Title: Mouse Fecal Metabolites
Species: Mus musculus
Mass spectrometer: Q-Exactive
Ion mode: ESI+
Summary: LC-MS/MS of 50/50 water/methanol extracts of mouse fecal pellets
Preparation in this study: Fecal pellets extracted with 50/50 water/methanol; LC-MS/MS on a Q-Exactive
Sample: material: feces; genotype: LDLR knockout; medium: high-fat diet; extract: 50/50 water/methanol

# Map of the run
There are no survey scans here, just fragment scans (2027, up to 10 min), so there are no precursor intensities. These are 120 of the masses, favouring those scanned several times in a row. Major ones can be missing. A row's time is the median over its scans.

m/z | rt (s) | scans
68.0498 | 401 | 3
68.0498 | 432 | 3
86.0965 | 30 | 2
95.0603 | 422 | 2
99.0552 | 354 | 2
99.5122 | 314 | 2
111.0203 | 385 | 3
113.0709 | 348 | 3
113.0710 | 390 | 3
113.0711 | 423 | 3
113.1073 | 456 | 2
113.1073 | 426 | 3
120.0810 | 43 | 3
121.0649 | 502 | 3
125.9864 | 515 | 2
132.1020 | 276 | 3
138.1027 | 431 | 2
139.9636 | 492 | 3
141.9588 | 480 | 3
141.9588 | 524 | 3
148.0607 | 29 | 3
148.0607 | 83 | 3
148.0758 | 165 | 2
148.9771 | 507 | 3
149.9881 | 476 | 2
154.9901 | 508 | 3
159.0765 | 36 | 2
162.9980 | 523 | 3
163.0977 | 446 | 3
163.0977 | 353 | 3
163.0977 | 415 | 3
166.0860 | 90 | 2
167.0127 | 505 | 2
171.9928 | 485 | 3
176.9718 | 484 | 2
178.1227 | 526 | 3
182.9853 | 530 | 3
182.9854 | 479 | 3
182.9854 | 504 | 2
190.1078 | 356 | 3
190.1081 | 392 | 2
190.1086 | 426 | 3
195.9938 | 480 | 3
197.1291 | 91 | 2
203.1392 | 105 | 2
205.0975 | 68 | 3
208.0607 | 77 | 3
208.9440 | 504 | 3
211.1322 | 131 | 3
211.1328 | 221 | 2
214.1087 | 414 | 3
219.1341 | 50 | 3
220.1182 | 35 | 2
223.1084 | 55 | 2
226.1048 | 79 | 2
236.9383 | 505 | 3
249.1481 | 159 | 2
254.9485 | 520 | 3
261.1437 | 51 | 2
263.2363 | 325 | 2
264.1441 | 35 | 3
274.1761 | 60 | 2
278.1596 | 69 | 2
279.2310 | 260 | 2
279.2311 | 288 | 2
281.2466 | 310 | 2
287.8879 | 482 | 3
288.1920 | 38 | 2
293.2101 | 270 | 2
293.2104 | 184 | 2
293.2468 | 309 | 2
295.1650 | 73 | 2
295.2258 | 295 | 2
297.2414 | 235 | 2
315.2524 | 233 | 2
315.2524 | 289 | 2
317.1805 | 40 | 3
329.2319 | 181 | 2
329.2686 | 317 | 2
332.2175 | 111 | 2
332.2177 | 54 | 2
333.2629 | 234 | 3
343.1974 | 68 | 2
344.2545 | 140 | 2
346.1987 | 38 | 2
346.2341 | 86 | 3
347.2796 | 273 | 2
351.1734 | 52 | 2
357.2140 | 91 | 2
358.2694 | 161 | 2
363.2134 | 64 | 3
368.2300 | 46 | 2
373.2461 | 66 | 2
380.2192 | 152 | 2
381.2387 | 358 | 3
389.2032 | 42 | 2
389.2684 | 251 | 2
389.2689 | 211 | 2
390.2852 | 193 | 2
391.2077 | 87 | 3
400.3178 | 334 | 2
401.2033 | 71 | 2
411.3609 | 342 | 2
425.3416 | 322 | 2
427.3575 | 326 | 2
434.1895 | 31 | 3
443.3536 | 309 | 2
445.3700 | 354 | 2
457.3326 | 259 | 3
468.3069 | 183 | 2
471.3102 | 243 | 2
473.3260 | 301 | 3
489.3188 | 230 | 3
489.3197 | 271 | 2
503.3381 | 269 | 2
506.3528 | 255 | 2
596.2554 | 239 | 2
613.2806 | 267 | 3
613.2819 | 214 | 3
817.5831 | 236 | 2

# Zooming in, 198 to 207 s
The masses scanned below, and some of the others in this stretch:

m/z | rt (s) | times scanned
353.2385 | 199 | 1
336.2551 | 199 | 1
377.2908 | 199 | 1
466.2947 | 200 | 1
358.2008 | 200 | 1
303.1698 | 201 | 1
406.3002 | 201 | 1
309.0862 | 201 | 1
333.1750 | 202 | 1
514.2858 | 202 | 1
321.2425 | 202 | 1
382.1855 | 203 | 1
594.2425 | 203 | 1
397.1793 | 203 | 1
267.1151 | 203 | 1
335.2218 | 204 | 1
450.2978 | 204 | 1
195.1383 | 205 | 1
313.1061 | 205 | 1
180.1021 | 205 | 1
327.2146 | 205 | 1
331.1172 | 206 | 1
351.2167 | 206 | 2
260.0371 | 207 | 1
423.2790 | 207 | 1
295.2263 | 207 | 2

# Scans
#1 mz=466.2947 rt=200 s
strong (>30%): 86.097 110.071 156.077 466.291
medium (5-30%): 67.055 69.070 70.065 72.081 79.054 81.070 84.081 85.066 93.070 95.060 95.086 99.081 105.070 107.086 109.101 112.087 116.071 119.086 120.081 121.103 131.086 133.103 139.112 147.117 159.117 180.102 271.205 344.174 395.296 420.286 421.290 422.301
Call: Small ions: 159.117 C12H15+, 147.117 C11H15+, 131.086 C10H11+, 120.081 C8H10N+, 119.086 C9H11+, 116.071 C5H10NO2+, 109.101 C8H13+, 105.070 C8H9+, 95.086 C7H11+, 95.060 C5H7N2+, 93.070 C7H9+, 86.097 C5H12N+, 84.081 C5H10N+, 81.070 C6H9+, 79.054 C6H7+, 72.081 C4H10N+, 70.065 C4H8N+, 69.070 C5H9+, 67.055 C5H7+. Tentative formulas, best first: C22H45NO7P+, score 0.16; C24H40N3O6+, score 0.08.

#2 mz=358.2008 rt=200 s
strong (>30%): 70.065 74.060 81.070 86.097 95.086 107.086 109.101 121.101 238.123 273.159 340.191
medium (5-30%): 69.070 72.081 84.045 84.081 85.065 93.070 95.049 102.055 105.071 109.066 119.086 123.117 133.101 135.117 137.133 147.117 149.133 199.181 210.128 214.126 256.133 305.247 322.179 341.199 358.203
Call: Ion formula probably C21H28NO4+. Estimated probability 0.57.
Annotated peaks: 358.203 = precursor; 340.191 = C21H26NO3+ (loss of H2O); 322.179 = C21H24NO2+ (loss of 2 H2O); 256.133 = C16H18NO2+; 238.123 = C16H16NO+; 210.128 = C15H16N+; 149.133 = C11H17+; 147.117 = C11H15+; 137.133 = C10H17+; 135.117 = C10H15+; 133.101 = C10H13+; 123.117 = C9H15+; 119.086 = C9H11+; 109.101 = C8H13+; 109.066 = C7H9O+; 107.086 = C8H11+; 105.071 = C8H9+; 102.055 = C4H8NO2+; 95.086 = C7H11+; 95.049 = C6H7O+; 93.070 = C7H9+; 86.097 = C5H12N+; 85.065 = C5H9O+; 84.081 = C5H10N+; 84.045 = C4H6NO+; 81.070 = C6H9+; 74.060 = C3H8NO+; 72.081 = C4H10N+; 70.065 = C4H8N+; 69.070 = C5H9+

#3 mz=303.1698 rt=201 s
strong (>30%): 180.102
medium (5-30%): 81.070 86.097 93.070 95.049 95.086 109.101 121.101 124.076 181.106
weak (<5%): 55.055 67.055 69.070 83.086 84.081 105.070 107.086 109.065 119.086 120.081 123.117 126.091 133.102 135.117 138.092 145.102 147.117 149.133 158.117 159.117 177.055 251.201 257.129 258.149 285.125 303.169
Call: Small ions: 109.101 C8H13+, 95.086 C7H11+, 93.070 C7H9+, 86.097 C5H12N+, 81.070 C6H9+. Tentative formulas, best first: C17H23N2O3+, score 0.33.

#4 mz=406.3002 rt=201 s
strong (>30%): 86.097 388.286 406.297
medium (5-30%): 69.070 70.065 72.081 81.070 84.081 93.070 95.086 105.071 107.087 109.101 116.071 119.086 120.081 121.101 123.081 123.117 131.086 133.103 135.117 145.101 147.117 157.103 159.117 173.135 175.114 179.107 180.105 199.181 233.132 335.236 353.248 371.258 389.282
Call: Small ions: 147.117 C11H15+, 145.101 C11H13+, 135.117 C10H15+, 131.086 C10H11+, 123.117 C9H15+, 120.081 C8H10N+, 119.086 C9H11+, 116.071 C5H10NO2+, 109.101 C8H13+, 107.087 C8H11+, 93.070 C7H9+, 86.097 C5H12N+, 84.081 C5H10N+, 81.070 C6H9+, 72.081 C4H10N+, 70.065 C4H8N+, 69.070 C5H9+. Tentative formulas, best first: C21H44NO4S+, score 0.28.

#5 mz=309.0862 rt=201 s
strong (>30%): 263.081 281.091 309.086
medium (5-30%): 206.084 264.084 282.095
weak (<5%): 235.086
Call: Likely Flazin, O=C(O)c1cc2c([nH]c3ccccc32)c(-c2ccc(CO)o2)n1 (C17H12N2O4, [M+H]+). Estimated probability 0.75.
Annotated peaks: 309.086 = precursor; 281.091 = C16H13N2O3+ (loss of CO); 263.081 = C16H11N2O2+ (loss of CH2O2)
Candidates for C17H12N2O4 [M+H]+, with the chance of each: Flazin, O=C(O)c1cc2c([nH]c3ccccc32)c(-c2ccc(CO)o2)n1: 0.75; not listed: 0.25

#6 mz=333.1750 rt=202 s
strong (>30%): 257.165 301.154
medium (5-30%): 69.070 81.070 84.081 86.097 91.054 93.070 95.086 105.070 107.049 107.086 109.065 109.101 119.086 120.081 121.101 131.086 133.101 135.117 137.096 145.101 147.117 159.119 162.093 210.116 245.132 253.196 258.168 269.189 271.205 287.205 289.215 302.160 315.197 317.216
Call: Ion formula probably C16H26N2NaO4+. The call may need more than this one scan. Estimated probability 0.56.
Annotated peaks: 301.154 = C15H22N2NaO3+ (loss of CH4O); 147.117 = C11H15+; 145.101 = C11H13+; 137.096 = C9H13O+; 135.117 = C10H15+; 133.101 = C10H13+; 131.086 = C10H11+; 120.081 = C8H10N+; 119.086 = C9H11+; 109.101 = C8H13+; 109.065 = C7H9O+; 107.086 = C8H11+; 107.049 = C7H7O+; 105.070 = C8H9+; 95.086 = C7H11+; 93.070 = C7H9+; 91.054 = C7H7+; 86.097 = C5H12N+; 84.081 = C5H10N+; 81.070 = C6H9+; 69.070 = C5H9+

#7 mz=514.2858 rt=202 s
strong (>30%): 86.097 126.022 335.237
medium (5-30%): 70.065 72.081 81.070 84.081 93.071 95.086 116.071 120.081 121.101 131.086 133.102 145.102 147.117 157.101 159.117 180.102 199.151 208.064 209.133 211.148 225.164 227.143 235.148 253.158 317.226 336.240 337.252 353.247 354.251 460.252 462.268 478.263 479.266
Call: C26H44NO7S+; most likely C26H43NO7S as [M+H]+. No structure assigned. Estimated probability 0.89. Class: Steroids and steroid derivatives.
Annotated peaks: 478.263 = C26H40NO5S+ (loss of 2 H2O); 460.252 = C26H38NO4S+ (loss of 3 H2O); 353.247 = C24H33O2+; 337.252 = C24H33O+; 335.237 = C24H31O+; 317.226 = C24H29+; 253.158 = C18H21O+; 235.148 = C18H19+; 227.143 = C16H19O+; 225.164 = C17H21+; 211.148 = C16H19+; 209.133 = C16H17+; 208.064 = C7H14NO4S+; 199.151 = C12H23S+; 180.102 = C10H14NO2+; 159.117 = C12H15+; 157.101 = C12H13+; 147.117 = C11H15+; 145.102 = C11H13+; 133.102 = C10H13+; 131.086 = C10H11+; 126.022 = C2H8NO3S+; 120.081 = C8H10N+; 116.071 = C5H10NO2+; 95.086 = C7H11+; 93.071 = C7H9+; 86.097 = C5H12N+; 84.081 = C5H10N+; 81.070 = C6H9+; 72.081 = C4H10N+; 70.065 = C4H8N+
Candidates for C26H43NO7S [M+H]+, with the chance of each: CC(CCC(=O)NCCS(=O)(=O)O)C1CCC2C3C(=O)C(O)C4CC(O)CCC4(C)C3CCC12C (in silico): 0.06; 7-oxo-taurodeoxycholate, CC(CCC(=O)NCCS(=O)(=O)O)C1CCC2C3C(=O)CC4CC(O)CCC4(C)C3CC(O)C12C: 0.06; not listed: 0.88

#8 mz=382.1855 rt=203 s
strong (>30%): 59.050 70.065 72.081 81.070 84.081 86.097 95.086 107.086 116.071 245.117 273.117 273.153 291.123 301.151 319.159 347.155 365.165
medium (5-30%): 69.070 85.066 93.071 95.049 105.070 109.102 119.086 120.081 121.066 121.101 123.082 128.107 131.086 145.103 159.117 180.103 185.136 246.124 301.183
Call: The ion is C19H28NO7+. Estimated probability 0.94.
Annotated peaks: 291.123 = C16H19O5+ (loss of C3H9NO2); 245.117 = C15H17O3+; 180.103 = C10H14NO2+; 159.117 = C12H15+; 131.086 = C10H11+; 123.082 = C8H11O+; 121.066 = C8H9O+; 119.086 = C9H11+; 109.102 = C8H13+; 107.086 = C8H11+; 105.070 = C8H9+; 95.086 = C7H11+; 95.049 = C6H7O+; 93.071 = C7H9+; 85.066 = C5H9O+; 81.070 = C6H9+; 69.070 = C5H9+; 59.050 = C3H7O+

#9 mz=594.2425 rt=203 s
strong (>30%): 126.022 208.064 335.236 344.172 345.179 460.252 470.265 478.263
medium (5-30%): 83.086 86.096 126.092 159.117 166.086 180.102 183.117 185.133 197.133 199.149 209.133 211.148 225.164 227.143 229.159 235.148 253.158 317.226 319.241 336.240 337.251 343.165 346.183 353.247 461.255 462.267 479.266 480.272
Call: The ion is C26H44NO10S2+. Estimated probability 1.00. Class: Steroids and steroid derivatives.
Annotated peaks: 353.247 = C24H33O2+; 337.251 = C24H33O+; 335.236 = C24H31O+; 319.241 = C24H31+; 317.226 = C24H29+; 253.158 = C18H21O+; 235.148 = C18H19+; 229.159 = C16H21O+; 227.143 = C16H19O+; 225.164 = C17H21+; 211.148 = C16H19+; 209.133 = C16H17+; 208.064 = C7H14NO4S+; 199.149 = C15H19+; 197.133 = C15H17+; 185.133 = C14H17+; 183.117 = C14H15+; 180.102 = C10H14NO2+; 166.086 = C9H12NO2+; 159.117 = C12H15+; 126.092 = C7H12NO+; 126.022 = C2H8NO3S+; 86.096 = C5H12N+; 83.086 = C6H11+

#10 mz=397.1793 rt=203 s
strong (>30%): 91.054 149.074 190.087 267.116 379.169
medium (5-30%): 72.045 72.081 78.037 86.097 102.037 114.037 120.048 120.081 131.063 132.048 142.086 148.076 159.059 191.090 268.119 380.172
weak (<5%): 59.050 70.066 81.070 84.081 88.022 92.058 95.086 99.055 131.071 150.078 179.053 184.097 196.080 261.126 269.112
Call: C19H29N2O5S+; most likely C19H28N2O5S as [M+H]+. No structure assigned. Estimated probability 0.97.
Annotated peaks: 379.169 = C19H27N2O4S+ (loss of H2O); 267.116 = C13H19N2O2S+; 196.080 = C10H14NOS+; 190.087 = C11H12NO2+; 184.097 = C9H14NO3+; 159.059 = C6H11N2OS+; 149.074 = C5H13N2OS+; 148.076 = C9H10NO+; 142.086 = C7H12NO2+; 132.048 = C5H10NOS+; 131.063 = C5H11N2S+; 120.081 = C8H10N+; 120.048 = C4H10NOS+; 114.037 = C5H8NS+; 102.037 = C4H8NS+; 99.055 = C4H7N2O+; 91.054 = C7H7+; 88.022 = C3H6NS+; 86.097 = C5H12N+; 78.037 = C2H8NS+; 72.081 = C4H10N+; 72.045 = C3H6NO+; 59.050 = C3H7O+
Candidates for C19H28N2O5S [M+H]+, with the chance of each: CC(C)(CO)C(O)C(=O)NCCC(=O)NCCSC(=O)Cc1ccccc1 (in silico): 0.24; not listed: 0.76

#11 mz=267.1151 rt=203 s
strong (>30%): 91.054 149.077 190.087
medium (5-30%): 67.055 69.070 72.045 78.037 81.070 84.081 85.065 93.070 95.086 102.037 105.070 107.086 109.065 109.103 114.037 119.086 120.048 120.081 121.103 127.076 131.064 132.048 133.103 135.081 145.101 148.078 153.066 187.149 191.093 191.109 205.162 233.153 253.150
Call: Likely 3-[(2-phenylacetyl)amino]-N-(2-sulfanylethyl)propanamide, O=C(CCNC(=O)Cc1ccccc1)NCCS (C13H18N2O2S, [M+H]+). Estimated probability 0.74.
Annotated peaks: 190.087 = C11H12NO2+ (loss of C2H7NS); 153.066 = C7H9N2O2+; 148.078 = C6H14NOS+; 145.101 = C11H13+; 135.081 = C9H11O+; 132.048 = C5H10NOS+; 131.064 = C5H11N2S+; 127.076 = C7H11O2+; 120.081 = C8H10N+; 120.048 = C4H10NOS+; 119.086 = C9H11+; 114.037 = C5H8NS+; 109.103 = C8H13+; 109.065 = C7H9O+; 107.086 = C8H11+; 105.070 = C8H9+; 102.037 = C4H8NS+; 95.086 = C7H11+; 93.070 = C7H9+; 91.054 = C7H7+ benzyl/tropylium; 85.065 = C5H9O+; 84.081 = C5H10N+; 81.070 = C6H9+; 78.037 = C2H8NS+; 72.045 = C3H6NO+; 69.070 = C5H9+; 67.055 = C5H7+
Candidates for C13H18N2O2S [M+H]+, with the chance of each: 3-[(2-phenylacetyl)amino]-N-(2-sulfanylethyl)propanamide, O=C(CCNC(=O)Cc1ccccc1)NCCS: 0.74; not listed: 0.26

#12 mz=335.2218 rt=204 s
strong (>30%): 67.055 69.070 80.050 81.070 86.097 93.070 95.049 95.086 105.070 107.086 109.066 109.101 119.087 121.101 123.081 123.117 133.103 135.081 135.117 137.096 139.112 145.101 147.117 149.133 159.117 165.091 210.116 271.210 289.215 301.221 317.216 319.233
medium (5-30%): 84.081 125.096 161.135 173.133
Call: Neutral losses: CH2O2 to 289.215. Small ions: 173.133 C13H17+, 159.117 C12H15+, 149.133 C11H17+, 147.117 C11H15+, 145.101 C11H13+, 135.117 C10H15+, 123.117 C9H15+, 109.101 C8H13+, 109.066 C7H9O+, 107.086 C8H11+, 105.070 C8H9+, 95.086 C7H11+, 93.070 C7H9+, 86.097 C5H12N+, 84.081 C5H10N+, 81.070 C6H9+, 80.050 C5H6N+, 69.070 C5H9+, 67.055 C5H7+.

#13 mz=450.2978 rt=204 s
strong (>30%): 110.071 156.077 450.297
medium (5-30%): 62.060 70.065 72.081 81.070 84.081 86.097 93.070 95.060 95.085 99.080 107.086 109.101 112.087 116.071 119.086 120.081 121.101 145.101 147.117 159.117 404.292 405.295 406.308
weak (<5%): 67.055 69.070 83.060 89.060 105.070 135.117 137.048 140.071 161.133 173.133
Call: Ion formula probably C24H40N3O5+. Estimated probability 0.58.
Annotated peaks: 450.297 = precursor; 406.308 = C23H40N3O3+ (loss of CO2); 404.292 = C23H38N3O3+ (loss of CH2O2); 173.133 = C13H17+; 161.133 = C12H17+; 159.117 = C12H15+; 156.077 = C6H10N3O2+; 147.117 = C11H15+; 145.101 = C11H13+; 140.071 = C7H10NO2+; 135.117 = C10H15+; 120.081 = C8H10N+; 119.086 = C9H11+; 116.071 = C5H10NO2+; 112.087 = C5H10N3+; 110.071 = C5H8N3+; 109.101 = C8H13+; 107.086 = C8H11+; 105.070 = C8H9+; 99.080 = C6H11O+; 95.085 = C7H11+; 95.060 = C5H7N2+; 93.070 = C7H9+; 86.097 = C5H12N+; 84.081 = C5H10N+; 83.060 = C4H7N2+; 81.070 = C6H9+; 72.081 = C4H10N+; 70.065 = C4H8N+; 69.070 = C5H9+; 67.055 = C5H7+; 62.060 = C2H8NO+

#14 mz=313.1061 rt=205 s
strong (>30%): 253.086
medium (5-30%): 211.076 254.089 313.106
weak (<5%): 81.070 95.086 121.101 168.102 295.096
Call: Ion formula probably C18H17O5+. Estimated probability 0.63.
Annotated peaks: 313.106 = precursor; 253.086 = C16H13O3+ (loss of C2H4O2); 211.076 = C14H11O2+
Candidates for C18H16O5 [M+H]+, with the chance of each: Combretastatin D-1, O=C1CCc2ccc(O)c(c2)Oc2ccc(cc2)C2OC2CO1: 0.26; O=C1CCc2ccc(O)c(c2)Oc2cccc(c2)C2OC2CO1: 0.04; not listed: 0.70

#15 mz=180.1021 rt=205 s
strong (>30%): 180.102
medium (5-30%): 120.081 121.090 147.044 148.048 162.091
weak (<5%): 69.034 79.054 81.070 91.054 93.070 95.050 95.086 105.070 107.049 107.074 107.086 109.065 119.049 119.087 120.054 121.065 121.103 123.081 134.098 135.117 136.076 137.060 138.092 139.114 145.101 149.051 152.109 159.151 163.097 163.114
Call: C10H14NO2+; most likely C10H13NO2 as [M+H]+. No structure assigned. Estimated probability 0.81.
Annotated peaks: 180.102 = precursor; 162.091 = C10H12NO+ (loss of H2O); 138.092 = C8H12NO+ (loss of C2H2O); 137.060 = C8H9O2+ (loss of C2H5N); 136.076 = C8H10NO+ (loss of C2H4O); 134.098 = C9H12N+ (loss of CH2O2); 123.081 = C8H11O+ (loss of C2H3NO); 121.065 = C8H9O+ (loss of C2H5NO); 120.081 = C8H10N+ (loss of C2H4O2); 119.049 = C8H7O+ (loss of C2H7NO); 109.065 = C7H9O+ (loss of C3H5NO); 107.086 = C8H11+ (loss of C2H3NO2); 107.049 = C7H7O+ (loss of C3H7NO); 105.070 = C8H9+ (loss of C2H5NO2); 95.050 = C6H7O+ (loss of C4H7NO); 93.070 = C7H9+ (loss of C3H5NO2); 91.054 = C7H7+ (loss of C3H7NO2); 81.070 = C6H9+ (loss of C4H5NO2); 79.054 = C6H7+; 69.034 = C4H5O+

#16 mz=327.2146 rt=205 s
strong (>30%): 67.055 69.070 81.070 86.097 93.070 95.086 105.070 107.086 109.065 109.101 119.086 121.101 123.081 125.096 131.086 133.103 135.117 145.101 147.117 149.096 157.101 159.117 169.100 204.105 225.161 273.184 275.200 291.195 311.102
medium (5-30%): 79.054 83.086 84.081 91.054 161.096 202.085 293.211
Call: Neutral losses: 2 H2O to 291.195, 3 H2O to 273.184. Small ions: 147.117 C11H15+, 145.101 C11H13+, 135.117 C10H15+, 131.086 C10H11+, 119.086 C9H11+, 109.101 C8H13+, 107.086 C8H11+, 105.070 C8H9+, 95.086 C7H11+, 93.070 C7H9+, 91.054 C7H7+, 86.097 C5H12N+, 84.081 C5H10N+, 83.086 C6H11+, 81.070 C6H9+, 79.054 C6H7+, 69.070 C5H9+, 67.055 C5H7+.

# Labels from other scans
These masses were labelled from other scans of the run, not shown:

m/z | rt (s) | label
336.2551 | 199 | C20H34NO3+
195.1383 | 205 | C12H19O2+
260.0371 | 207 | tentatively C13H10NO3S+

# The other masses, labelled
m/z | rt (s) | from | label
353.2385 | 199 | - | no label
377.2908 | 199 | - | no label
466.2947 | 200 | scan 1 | no label
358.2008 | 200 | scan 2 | tentatively C21H28NO4+
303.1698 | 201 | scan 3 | no label
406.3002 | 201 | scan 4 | no label
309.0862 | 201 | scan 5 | likely Flazin, C17H12N2O4 [M+H]+
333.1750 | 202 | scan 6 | tentatively C16H26N2NaO4+
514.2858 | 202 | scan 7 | probably C26H43NO7S [M+H]+
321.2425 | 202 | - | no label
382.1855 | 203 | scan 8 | C19H28NO7+
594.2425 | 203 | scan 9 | C26H44NO10S2+
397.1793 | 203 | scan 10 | probably C19H28N2O5S [M+H]+
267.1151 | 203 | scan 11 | likely 3-[(2-phenylacetyl)amino]-N-(2-sulfanylethyl)propanamide, C13H18N2O2S [M+H]+
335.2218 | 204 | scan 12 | no label
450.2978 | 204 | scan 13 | tentatively C24H40N3O5+
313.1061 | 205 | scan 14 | tentatively C18H17O5+
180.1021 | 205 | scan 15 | probably C10H13NO2 [M+H]+
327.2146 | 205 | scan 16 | no label
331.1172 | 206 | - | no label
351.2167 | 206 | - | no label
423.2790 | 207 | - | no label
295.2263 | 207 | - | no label